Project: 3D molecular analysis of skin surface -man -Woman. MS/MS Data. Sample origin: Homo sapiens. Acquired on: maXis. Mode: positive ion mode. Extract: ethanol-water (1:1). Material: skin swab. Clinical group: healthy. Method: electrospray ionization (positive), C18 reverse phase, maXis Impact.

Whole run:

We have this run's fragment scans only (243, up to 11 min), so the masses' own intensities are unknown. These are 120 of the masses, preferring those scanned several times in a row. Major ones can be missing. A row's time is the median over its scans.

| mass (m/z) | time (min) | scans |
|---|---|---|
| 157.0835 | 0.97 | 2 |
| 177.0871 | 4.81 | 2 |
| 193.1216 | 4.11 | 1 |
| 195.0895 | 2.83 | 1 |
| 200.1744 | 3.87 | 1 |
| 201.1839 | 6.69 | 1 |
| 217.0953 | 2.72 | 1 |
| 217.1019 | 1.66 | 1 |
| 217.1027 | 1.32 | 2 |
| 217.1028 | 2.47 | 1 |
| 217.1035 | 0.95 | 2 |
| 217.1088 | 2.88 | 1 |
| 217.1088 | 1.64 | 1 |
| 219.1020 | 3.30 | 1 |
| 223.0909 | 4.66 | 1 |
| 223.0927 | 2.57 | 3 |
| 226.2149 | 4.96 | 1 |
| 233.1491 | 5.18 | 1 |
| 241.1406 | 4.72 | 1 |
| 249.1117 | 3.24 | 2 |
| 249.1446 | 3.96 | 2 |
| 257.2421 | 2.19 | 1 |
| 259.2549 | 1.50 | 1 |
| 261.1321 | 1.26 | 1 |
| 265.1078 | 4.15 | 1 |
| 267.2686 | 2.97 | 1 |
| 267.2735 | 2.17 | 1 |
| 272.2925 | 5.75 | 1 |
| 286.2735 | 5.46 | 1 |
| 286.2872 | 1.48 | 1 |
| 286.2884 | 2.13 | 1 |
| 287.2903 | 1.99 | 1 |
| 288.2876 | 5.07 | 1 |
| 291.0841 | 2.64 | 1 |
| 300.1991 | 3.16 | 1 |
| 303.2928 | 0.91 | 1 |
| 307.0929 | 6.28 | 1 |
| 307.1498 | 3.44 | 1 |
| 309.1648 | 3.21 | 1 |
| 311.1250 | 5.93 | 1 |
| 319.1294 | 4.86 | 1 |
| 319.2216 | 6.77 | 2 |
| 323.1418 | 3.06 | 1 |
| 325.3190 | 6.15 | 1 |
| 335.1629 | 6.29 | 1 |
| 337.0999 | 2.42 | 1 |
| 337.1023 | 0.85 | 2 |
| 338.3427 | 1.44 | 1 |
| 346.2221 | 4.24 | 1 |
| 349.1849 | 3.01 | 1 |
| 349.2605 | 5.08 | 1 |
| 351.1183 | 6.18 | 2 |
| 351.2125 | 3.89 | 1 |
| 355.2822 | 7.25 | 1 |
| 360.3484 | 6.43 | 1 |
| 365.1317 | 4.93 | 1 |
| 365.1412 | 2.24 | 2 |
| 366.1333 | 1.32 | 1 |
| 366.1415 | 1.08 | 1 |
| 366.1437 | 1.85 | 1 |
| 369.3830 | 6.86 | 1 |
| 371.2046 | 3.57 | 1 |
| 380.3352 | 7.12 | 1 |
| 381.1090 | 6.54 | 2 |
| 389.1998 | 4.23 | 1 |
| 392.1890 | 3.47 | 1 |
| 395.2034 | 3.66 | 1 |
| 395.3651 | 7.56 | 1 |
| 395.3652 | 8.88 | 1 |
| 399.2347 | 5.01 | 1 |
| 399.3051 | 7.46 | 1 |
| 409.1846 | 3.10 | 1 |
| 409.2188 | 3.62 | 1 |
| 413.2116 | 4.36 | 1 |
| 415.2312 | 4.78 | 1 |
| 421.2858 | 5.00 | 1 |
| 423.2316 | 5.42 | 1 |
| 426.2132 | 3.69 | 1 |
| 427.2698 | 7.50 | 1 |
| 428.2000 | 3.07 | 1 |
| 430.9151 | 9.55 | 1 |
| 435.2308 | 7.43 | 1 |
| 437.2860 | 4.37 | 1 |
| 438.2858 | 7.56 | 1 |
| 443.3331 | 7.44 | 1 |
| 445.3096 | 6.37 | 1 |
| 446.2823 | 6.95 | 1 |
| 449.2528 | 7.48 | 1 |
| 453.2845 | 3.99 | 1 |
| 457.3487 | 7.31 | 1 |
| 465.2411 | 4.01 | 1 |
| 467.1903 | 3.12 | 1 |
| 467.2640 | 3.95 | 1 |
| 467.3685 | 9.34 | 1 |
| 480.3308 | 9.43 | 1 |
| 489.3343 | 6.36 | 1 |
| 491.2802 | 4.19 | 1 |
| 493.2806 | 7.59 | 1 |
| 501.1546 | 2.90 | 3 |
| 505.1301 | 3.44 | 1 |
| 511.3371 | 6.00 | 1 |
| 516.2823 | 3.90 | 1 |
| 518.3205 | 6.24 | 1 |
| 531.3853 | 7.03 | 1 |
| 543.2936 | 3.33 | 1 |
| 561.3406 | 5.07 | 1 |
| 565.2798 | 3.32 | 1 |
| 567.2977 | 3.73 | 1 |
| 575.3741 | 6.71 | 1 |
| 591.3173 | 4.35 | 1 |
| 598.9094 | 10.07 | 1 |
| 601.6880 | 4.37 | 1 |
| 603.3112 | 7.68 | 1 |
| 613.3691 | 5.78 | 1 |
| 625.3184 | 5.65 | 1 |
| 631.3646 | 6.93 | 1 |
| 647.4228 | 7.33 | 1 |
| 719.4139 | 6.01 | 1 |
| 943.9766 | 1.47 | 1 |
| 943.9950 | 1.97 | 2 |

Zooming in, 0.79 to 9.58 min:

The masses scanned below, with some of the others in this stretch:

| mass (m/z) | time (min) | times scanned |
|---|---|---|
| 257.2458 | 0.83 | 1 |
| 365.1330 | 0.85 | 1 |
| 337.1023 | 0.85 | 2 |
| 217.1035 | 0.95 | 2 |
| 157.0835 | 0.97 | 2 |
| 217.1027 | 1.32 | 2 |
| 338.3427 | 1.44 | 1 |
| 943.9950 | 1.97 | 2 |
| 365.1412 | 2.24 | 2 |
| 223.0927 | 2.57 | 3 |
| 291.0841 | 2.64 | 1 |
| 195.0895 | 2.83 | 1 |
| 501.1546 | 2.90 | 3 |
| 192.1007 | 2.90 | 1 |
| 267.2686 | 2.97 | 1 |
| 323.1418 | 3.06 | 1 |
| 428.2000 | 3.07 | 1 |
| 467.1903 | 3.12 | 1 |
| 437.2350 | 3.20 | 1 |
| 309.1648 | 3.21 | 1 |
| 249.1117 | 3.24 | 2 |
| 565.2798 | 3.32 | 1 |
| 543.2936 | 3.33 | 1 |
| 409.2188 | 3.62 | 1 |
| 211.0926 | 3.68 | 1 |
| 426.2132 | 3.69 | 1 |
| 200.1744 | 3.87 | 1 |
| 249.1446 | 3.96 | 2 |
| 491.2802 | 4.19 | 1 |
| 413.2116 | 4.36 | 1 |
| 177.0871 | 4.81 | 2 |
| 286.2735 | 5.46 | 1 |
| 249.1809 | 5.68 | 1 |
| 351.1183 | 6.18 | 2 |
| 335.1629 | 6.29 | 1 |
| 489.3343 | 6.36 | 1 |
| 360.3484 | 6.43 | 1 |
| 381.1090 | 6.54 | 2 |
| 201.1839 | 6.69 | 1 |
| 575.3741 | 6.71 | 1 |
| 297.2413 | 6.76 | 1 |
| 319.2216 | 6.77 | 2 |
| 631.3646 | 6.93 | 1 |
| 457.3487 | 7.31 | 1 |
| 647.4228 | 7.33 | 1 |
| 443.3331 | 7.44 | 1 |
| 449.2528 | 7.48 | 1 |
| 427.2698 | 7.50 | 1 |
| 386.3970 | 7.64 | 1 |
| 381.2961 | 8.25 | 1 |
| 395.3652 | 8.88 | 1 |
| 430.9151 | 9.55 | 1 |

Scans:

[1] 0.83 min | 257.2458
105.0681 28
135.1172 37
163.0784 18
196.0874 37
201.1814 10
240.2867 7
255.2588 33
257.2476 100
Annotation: Ion formula probably C16H33O2+.

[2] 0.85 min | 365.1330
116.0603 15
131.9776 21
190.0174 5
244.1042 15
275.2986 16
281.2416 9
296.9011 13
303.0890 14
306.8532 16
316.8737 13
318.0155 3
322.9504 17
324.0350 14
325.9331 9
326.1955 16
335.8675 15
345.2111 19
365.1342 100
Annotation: Ion formula probably C20H22NaO5+. This ion alone may not settle the call. Much of the strong signal is not assigned to this ion.

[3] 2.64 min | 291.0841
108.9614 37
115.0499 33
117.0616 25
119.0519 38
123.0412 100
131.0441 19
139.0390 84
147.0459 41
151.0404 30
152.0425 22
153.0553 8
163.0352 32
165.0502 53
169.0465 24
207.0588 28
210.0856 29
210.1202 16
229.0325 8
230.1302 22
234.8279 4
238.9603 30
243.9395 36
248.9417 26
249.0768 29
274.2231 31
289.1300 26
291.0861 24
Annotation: C15H15O6+; most likely C15H14O6 as [M+H]+. No structure assigned. Much of the strong signal is not assigned to this ion.

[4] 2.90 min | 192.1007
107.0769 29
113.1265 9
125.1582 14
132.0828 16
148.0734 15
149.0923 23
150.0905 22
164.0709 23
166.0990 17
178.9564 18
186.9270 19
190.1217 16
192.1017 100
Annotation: Ion formula probably C11H14NO2+. May be an in-source fragment.

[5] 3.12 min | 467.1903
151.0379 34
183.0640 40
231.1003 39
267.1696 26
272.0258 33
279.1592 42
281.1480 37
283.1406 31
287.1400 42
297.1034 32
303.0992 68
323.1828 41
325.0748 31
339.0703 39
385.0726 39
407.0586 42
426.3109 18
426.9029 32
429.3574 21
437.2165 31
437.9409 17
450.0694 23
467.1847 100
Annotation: Ion formula probably C21H32NaO10+. This ion alone may not settle the call.
Fragment ions: m/z 267.1696 C17H24NaO+ | m/z 283.1406 C11H23O8+ | m/z 339.0703 C13H16NaO9+ | m/z 467.1847 precursor

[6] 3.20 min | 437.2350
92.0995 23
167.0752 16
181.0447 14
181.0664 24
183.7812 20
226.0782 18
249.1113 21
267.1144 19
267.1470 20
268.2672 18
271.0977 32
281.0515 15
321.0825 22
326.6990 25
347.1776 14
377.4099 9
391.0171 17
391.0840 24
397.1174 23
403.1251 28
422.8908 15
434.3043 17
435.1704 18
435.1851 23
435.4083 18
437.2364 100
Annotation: Ion formula probably C18H38NaO10+. This ion alone may not settle the call. Much of the strong signal is not assigned to this ion.

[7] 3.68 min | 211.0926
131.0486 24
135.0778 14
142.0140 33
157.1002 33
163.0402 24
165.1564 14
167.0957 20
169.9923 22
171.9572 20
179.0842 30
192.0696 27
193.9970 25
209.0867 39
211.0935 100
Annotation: Ion formula probably C9H16NaO4+. This ion alone may not settle the call. Much of the strong signal is not assigned to this ion.

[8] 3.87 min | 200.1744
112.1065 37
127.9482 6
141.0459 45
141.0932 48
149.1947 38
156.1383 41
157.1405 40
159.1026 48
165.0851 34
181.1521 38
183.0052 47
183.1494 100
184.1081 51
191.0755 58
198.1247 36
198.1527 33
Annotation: Composition C10H22N3O+; not identified further. A better scan would help confirm this. Much of the strong signal is not assigned to this ion.

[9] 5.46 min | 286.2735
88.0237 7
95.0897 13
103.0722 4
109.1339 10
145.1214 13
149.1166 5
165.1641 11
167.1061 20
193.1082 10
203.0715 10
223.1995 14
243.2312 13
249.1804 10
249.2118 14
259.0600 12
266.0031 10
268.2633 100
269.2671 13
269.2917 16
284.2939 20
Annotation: Ion formula probably C17H36NO2+.

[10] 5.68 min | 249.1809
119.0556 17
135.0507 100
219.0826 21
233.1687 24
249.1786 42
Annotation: Ion formula probably C14H26NaO2+. This ion alone may not settle the call. Much of the strong signal is not assigned to this ion.

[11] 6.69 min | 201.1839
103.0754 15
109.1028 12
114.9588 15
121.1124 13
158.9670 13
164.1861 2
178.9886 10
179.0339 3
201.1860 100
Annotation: Ion formula probably C12H25O2+. A better scan would help confirm this.

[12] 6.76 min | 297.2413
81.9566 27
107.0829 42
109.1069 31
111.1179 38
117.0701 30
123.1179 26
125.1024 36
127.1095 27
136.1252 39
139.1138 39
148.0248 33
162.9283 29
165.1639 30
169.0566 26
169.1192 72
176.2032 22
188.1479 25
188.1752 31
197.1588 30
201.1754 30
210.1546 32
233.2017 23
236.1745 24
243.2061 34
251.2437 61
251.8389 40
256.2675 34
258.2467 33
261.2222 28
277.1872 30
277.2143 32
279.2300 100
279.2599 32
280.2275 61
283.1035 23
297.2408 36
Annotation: Ion formula probably C18H33O3+. A better scan would help confirm this. Much of the strong signal is not assigned to this ion.

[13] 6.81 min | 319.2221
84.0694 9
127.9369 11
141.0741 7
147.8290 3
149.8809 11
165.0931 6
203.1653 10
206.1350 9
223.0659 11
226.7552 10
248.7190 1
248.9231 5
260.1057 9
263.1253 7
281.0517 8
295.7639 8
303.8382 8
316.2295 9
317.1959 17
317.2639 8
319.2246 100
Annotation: Ion formula probably C18H32NaO3+. This ion alone may not settle the call.

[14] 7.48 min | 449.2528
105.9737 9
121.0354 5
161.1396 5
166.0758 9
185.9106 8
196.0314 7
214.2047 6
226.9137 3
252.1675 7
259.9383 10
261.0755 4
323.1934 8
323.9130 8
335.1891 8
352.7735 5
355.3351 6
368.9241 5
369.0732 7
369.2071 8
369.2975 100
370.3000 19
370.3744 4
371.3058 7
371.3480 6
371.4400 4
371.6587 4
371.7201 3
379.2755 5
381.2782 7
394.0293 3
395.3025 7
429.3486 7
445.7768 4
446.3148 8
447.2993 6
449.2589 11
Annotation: Ion formula probably C20H42NaO7S+.
Fragment ions: m/z 335.1891 C16H31O5S+ | m/z 369.2975 C20H42NaO4+ loss of SO3 | m/z 449.2589 precursor
Ranked candidates for C20H42O7S [M+Na]+: 2-[2-(2-tetradecoxyethoxy)ethoxy]ethyl hydrogen sulfate, CCCCCCCCCCCCCCOCCOCCOCCOS(=O)(=O)O: 0.38 | something else: 0.62

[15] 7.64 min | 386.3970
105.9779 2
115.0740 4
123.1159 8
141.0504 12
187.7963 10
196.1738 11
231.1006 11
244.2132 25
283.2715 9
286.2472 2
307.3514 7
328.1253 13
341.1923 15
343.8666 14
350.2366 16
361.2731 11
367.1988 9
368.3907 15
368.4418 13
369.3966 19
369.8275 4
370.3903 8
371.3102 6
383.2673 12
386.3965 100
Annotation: Ion formula probably C24H52NO2+. A better scan would help confirm this.

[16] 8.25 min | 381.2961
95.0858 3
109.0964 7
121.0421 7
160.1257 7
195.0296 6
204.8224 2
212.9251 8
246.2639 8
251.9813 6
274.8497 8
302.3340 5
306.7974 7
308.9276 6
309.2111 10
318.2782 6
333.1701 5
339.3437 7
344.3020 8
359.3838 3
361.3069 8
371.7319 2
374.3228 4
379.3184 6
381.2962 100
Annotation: Ion formula probably C21H42NaO4+. This ion alone may not settle the call.

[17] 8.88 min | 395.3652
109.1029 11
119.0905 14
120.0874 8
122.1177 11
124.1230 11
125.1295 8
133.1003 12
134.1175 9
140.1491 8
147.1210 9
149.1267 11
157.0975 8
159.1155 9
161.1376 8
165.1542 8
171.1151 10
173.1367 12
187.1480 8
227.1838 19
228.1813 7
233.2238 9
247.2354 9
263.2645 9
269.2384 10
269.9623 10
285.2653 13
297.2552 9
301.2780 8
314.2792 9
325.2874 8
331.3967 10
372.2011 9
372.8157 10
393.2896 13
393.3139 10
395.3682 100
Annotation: Ion formula probably C27H48Na+. Much of the strong signal is not assigned to this ion.

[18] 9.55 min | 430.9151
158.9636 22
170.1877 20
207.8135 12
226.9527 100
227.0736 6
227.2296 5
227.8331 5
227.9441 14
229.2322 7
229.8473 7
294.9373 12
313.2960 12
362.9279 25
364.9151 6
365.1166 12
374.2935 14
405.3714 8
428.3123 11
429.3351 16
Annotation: Reads as salt cluster ion. A better scan would help confirm this.

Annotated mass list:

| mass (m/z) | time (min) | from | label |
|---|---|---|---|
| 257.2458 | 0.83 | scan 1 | tentatively C16H33O2+ |
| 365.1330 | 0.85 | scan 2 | tentatively C20H22NaO5+ (the spectrum may be mixed) |
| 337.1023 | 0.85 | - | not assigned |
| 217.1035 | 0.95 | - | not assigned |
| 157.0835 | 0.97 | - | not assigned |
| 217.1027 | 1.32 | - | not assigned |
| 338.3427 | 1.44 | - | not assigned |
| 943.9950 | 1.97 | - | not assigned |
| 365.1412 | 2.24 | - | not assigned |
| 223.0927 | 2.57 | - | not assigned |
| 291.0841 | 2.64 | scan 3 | probably C15H14O6 [M+H]+ (the spectrum may be mixed) |
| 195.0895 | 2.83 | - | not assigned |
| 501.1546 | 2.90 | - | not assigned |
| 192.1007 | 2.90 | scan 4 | tentatively C11H14NO2+ |
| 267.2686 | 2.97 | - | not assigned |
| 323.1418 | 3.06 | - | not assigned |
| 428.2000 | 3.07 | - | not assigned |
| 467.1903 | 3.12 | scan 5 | tentatively C21H32NaO10+ |
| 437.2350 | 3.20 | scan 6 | tentatively C18H38NaO10+ (the spectrum may be mixed) |
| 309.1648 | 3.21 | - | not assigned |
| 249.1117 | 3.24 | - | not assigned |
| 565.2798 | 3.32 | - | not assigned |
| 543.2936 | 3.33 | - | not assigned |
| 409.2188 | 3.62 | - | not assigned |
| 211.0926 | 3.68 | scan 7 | tentatively C9H16NaO4+ (the spectrum may be mixed) |
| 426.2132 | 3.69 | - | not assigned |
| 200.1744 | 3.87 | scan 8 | probably C10H22N3O+ (the spectrum may be mixed) |
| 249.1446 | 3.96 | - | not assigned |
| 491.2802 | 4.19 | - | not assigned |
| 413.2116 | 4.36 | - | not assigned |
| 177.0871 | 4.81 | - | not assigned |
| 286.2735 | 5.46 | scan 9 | tentatively C17H36NO2+ |
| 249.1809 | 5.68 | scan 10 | tentatively C14H26NaO2+ (the spectrum may be mixed) |
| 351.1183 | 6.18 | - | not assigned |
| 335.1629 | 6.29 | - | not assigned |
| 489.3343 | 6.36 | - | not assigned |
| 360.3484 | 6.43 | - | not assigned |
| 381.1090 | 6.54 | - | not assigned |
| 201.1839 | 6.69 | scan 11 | tentatively C12H25O2+ |
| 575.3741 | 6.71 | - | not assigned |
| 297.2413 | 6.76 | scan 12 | tentatively C18H33O3+ (the spectrum may be mixed) |
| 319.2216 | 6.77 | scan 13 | tentatively C18H32NaO3+ |
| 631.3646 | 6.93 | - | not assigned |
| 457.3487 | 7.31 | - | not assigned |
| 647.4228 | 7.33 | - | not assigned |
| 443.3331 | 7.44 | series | likely an ethoxylated polymer, in a series with steps of C2H4O |
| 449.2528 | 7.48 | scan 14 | tentatively C20H42NaO7S+ |
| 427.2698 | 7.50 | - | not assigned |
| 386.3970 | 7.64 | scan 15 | tentatively C24H52NO2+ |
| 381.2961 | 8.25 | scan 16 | tentatively C21H42NaO4+ |
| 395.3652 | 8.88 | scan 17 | tentatively C27H48Na+ (the spectrum may be mixed) |
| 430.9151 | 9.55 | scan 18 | probably a salt cluster ion |